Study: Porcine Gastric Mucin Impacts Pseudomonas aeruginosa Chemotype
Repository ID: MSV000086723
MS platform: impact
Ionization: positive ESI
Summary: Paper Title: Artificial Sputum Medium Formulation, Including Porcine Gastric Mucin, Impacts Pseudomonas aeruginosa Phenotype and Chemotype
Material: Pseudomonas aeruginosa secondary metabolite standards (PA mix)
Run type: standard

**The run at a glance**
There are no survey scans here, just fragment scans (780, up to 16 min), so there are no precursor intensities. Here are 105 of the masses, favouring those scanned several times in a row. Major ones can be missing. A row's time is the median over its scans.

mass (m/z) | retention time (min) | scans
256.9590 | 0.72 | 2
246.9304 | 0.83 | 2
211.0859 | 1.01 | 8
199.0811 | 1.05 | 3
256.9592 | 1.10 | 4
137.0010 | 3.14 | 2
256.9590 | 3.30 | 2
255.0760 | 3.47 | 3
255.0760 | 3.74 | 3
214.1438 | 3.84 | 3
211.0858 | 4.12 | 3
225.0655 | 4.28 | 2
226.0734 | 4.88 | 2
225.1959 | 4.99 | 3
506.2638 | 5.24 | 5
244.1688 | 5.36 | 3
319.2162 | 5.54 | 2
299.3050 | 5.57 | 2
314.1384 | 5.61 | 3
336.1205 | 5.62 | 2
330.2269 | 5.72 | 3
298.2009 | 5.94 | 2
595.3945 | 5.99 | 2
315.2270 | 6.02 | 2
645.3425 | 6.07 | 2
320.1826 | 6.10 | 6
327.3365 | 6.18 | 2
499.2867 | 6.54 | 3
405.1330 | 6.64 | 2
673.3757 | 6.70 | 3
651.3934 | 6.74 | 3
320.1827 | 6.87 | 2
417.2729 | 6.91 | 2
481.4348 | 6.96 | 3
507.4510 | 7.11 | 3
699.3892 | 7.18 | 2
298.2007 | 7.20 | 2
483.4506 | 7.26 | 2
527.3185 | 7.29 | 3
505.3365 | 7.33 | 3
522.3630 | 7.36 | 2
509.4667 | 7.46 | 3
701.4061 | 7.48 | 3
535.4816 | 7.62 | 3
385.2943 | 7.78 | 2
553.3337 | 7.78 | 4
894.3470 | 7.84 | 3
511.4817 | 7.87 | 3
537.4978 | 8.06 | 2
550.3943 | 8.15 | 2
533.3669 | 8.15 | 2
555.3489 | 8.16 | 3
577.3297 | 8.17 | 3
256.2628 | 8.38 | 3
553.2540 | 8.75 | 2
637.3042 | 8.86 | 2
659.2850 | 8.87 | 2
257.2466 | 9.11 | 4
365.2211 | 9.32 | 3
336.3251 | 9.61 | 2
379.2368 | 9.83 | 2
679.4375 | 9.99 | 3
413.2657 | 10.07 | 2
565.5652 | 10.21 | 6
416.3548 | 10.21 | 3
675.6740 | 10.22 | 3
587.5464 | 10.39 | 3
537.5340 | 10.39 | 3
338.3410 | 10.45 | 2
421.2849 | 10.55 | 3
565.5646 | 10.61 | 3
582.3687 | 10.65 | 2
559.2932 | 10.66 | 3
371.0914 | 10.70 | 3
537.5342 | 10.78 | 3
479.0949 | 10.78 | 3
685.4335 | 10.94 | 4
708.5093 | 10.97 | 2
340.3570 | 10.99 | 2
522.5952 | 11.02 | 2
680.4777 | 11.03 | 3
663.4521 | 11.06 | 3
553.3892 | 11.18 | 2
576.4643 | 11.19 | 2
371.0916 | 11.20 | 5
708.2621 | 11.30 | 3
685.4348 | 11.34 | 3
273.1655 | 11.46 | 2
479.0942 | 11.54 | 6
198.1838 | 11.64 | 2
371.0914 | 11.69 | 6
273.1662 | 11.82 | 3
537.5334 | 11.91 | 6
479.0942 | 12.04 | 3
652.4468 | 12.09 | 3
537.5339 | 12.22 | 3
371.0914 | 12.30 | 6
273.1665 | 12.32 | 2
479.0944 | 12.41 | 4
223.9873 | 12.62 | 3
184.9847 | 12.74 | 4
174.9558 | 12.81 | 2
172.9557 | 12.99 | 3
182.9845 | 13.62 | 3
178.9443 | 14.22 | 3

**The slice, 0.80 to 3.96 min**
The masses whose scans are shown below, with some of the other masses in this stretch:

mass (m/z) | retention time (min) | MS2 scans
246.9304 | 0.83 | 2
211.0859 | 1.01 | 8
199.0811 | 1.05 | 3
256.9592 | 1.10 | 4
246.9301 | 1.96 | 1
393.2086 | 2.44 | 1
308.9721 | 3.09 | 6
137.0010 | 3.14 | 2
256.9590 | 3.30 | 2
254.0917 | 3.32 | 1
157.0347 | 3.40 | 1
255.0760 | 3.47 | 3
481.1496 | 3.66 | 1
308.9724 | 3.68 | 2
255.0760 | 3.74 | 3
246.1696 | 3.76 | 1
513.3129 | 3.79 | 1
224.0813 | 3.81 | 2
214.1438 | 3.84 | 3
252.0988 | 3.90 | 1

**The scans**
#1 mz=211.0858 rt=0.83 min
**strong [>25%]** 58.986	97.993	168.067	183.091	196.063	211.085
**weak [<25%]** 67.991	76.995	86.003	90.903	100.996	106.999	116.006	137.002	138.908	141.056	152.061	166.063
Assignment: Ion C13H11N2O+, likely [M+H]+ of C13H10N2O; structure open. Estimated probability 0.94.
Possible structures (probability): Pyocyanin, C[n+]1c2ccccc2nc2c([O-])cccc21 as [M+H]+ 0.17; C[n+]1c2ccccc2nc2cc(O)ccc21 as [M]+ 0.12; not listed 0.71
Annotated peaks: 168.067: C11H8N2+•; 183.091: C12H11N2+ (loss of CO); 196.063: C12H8N2O+•; 211.085: C13H11N2O+ (precursor)

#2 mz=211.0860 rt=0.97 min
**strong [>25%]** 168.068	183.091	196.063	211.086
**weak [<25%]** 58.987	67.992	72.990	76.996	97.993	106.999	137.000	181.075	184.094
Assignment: Ion C13H11N2O+, likely [M+H]+ of C13H10N2O; structure open. Estimated probability 0.93.
Possible structures (probability): Pyocyanin, C[n+]1c2ccccc2nc2c([O-])cccc21 as [M+H]+ 0.17; C[n+]1c2ccccc2nc2cc(O)ccc21 as [M]+ 0.12; not listed 0.71
Annotated peaks: 168.068: C11H8N2+•; 181.075: C12H9N2+ (loss of CH2O); 183.091: C12H11N2+ (loss of CO); 196.063: C12H8N2O+•; 211.086: C13H11N2O+ (precursor)

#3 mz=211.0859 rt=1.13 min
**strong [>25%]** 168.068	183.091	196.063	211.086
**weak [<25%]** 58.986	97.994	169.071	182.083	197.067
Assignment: Pyocyanin, C13H10N2O, [M+H]+, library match (level 2). SMILES Cn1c2cccc(=O)c-2nc2ccccc21.
Annotated peaks: 168.068: C11H8N2+•; 183.091: C12H11N2+ (loss of CO); 196.063: C12H8N2O+•; 211.086: C13H11N2O+ (precursor)

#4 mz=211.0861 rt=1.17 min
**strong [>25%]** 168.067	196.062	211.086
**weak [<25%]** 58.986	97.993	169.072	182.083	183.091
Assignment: Level 2: Pyocyanin | C13H10N2O | [M+H]+ | Cn1c2cccc(=O)c-2nc2ccccc21 Regioisomers cannot be ruled out by MS2.
Annotated peaks: 168.067: C11H8N2+•; 183.091: C12H11N2+ (loss of CO); 196.062: C12H8N2O+•; 211.086: C13H11N2O+ (precursor)

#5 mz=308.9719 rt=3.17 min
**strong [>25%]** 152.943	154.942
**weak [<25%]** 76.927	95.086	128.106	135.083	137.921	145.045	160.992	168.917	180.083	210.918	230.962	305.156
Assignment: Reads as inorganic or metal-containing ion. Estimated probability 0.80.

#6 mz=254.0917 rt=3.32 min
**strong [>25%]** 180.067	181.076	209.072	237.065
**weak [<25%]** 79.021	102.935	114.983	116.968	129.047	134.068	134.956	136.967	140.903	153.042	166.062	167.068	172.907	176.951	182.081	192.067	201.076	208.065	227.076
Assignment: Ion C14H12N3O2+, likely [M+H]+ of C14H11N3O2; structure open. Estimated probability 0.88.
Annotated peaks: 181.076: C12H9N2+ (loss of C2H3NO2); 237.065: C14H9N2O2+ (loss of NH3)

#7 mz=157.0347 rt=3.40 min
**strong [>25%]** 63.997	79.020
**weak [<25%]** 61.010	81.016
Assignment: Composition C4H13O2S2+; not identified further. Estimated probability 0.97.
Annotated peaks: 61.010: C2H5S+; 79.020: C2H7OS+ (loss of C2H6OS)

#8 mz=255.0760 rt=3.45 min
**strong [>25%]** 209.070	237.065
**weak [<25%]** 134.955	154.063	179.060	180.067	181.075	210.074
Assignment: Ion C14H11N2O3+, likely [M+H]+ of C14H10N2O3; structure open. Estimated probability 0.94.
Annotated peaks: 179.060: C12H7N2+ (loss of C2H4O3); 181.075: C12H9N2+ (loss of C2H2O3); 209.070: C13H9N2O+ (loss of CH2O2); 237.065: C14H9N2O2+ (loss of H2O)

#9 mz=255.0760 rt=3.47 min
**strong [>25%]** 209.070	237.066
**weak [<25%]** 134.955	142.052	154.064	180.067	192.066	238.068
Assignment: Ion C14H11N2O3+, likely [M+H]+ of C14H10N2O3; structure open. Estimated probability 0.95.
Annotated peaks: 154.064: C11H8N+ (loss of C3H3NO3); 209.070: C13H9N2O+ (loss of CH2O2); 237.066: C14H9N2O2+ (loss of H2O)

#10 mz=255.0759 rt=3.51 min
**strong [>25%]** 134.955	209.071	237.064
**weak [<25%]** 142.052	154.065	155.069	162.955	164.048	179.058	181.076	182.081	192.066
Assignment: Ion C14H11N2O3+, likely [M+H]+ of C14H10N2O3; structure open. This scan alone may not settle the call. Estimated probability 0.82.
Annotated peaks: 154.065: C11H8N+ (loss of C3H3NO3); 181.076: C12H9N2+ (loss of C2H2O3); 209.071: C13H9N2O+ (loss of CH2O2)

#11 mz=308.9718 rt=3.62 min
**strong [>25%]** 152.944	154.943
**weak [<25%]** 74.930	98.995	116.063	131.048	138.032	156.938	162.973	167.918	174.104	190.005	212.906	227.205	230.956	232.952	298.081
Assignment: Reads as inorganic or metal-containing ion. Estimated probability 0.80.

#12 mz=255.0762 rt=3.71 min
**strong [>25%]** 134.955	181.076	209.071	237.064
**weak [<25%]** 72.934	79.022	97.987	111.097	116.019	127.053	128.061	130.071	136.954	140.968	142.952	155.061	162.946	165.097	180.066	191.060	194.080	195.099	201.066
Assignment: Ion C14H11N2O3+, likely [M+H]+ of C14H10N2O3; structure open. This scan alone may not settle the call. Estimated probability 0.88.
Annotated peaks: 127.053: C10H7+ (loss of C4H4N2O3); 181.076: C12H9N2+ (loss of C2H2O3); 191.060: C13H7N2+ (loss of CH2O2 + H2O); 201.066: C11H9N2O2+ (loss of C3H2O); 209.071: C13H9N2O+ (loss of CH2O2); 237.064: C14H9N2O2+ (loss of H2O)

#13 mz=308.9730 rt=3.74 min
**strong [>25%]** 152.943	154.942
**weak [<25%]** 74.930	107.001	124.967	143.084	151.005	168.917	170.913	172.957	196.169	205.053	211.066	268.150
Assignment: Reads as inorganic or metal-containing ion. Estimated probability 0.80.

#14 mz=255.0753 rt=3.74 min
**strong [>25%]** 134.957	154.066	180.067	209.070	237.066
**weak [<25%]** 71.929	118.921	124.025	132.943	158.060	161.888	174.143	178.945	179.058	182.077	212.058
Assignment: Ion C14H11N2O3+, likely [M+H]+ of C14H10N2O3; structure open. Estimated probability 0.92.
Annotated peaks: 158.060: C10H8NO+ (loss of C4H3NO2); 180.067: C12H8N2+•; 209.070: C13H9N2O+ (loss of CH2O2); 212.058: C12H8N2O2+•; 237.066: C14H9N2O2+ (loss of H2O)

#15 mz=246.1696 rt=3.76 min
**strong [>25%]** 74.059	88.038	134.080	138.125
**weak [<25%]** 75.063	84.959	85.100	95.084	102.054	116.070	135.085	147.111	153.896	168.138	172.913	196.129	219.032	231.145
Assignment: Composition C12H24NO4+; not identified further. Estimated probability 0.99. Likely class: Carboxylic acids and derivatives.
Annotated peaks: 74.059: C3H8NO+ (loss of C9H16O3); 85.100: C6H13+ (loss of C6H11NO4); 88.038: C3H6NO2+ (loss of C9H18O2); 102.054: C4H8NO2+ (loss of C8H16O2); 116.070: C5H10NO2+ (loss of C7H14O2); 134.080: C5H12NO3+ (loss of C7H12O); 168.138: C10H18NO+ (loss of C2H6O3)

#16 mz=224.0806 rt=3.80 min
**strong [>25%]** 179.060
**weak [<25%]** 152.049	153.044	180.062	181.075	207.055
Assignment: Tentative: phenazine-1-carboxamide (C13H9N3O, [M+H]+), NC(=O)c1cccc2nc3ccccc3nc12, or a close isomer.
Annotated peaks: 152.049: C11H6N+ (loss of C2H4N2O); 179.060: C12H7N2+ (loss of CH3NO); 207.055: C13H7N2O+ (loss of NH3)

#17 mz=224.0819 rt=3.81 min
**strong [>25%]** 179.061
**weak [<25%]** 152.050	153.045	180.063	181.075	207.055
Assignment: Formula C13H9N3O, ion [M+H]+. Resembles phenazine-1-carboxamide (NC(=O)c1cccc2nc3ccccc3nc12) but not peak for peak; possibly an isomer.
Annotated peaks: 152.050: C11H6N+ (loss of C2H4N2O); 179.061: C12H7N2+ (loss of CH3NO); 207.055: C13H7N2O+ (loss of NH3)

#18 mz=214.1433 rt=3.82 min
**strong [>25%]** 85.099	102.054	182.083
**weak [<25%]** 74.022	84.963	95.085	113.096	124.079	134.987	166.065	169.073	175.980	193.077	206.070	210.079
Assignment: Composition C11H20NO3+; not identified further. Much of the strong signal is not assigned to this ion.

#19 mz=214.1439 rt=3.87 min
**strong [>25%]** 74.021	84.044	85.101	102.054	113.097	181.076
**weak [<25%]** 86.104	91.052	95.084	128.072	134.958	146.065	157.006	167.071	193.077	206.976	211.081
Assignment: Composition C11H20NO3+; not identified further.

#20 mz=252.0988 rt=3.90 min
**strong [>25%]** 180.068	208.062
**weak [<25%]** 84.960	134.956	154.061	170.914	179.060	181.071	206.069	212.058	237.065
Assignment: Tentative composition C12H10N7+.

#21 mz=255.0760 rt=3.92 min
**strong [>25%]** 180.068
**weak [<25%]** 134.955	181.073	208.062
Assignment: Ion C14H11N2O3+, likely [M+H]+ of C14H10N2O3; structure open. Estimated probability 0.78.
Possible structures for C14H10N2O3 [M+H]+ (probability): 6-(hydroxymethyl)phenazine-1-carboxylic acid, O=C(O)c1cccc2nc3c(CO)cccc3nc12 0.34; not listed 0.66
Annotated peaks: 180.068: C12H8N2+•; 208.062: C13H8N2O+•

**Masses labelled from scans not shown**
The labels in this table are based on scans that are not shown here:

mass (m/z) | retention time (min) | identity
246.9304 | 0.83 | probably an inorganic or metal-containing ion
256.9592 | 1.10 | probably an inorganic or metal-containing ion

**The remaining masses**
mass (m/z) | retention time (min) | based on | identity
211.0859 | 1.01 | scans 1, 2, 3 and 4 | putatively Pyocyanin, C13H10N2O [M+H]+
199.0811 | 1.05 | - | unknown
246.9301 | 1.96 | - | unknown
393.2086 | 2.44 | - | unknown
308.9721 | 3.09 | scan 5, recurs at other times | probably an inorganic or metal-containing ion (perhaps background, or a peak's tail)
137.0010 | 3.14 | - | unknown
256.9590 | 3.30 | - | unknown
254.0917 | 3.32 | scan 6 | probably C14H11N3O2 [M+H]+
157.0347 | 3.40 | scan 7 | C4H13O2S2+
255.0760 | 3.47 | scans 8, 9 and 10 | probably C14H10N2O3 [M+H]+
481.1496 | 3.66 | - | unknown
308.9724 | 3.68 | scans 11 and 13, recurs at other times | probably an inorganic or metal-containing ion (perhaps background, or a peak's tail)
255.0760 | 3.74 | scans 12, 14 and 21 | probably C14H10N2O3 [M+H]+
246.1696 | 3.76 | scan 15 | C12H24NO4+
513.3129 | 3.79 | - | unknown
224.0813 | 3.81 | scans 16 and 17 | tentatively phenazine-1-carboxamide or an isomer, C13H9N3O [M+H]+
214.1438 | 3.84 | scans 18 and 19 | probably C11H20NO3+ (the spectrum may be mixed)
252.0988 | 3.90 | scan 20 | tentatively C12H10N7+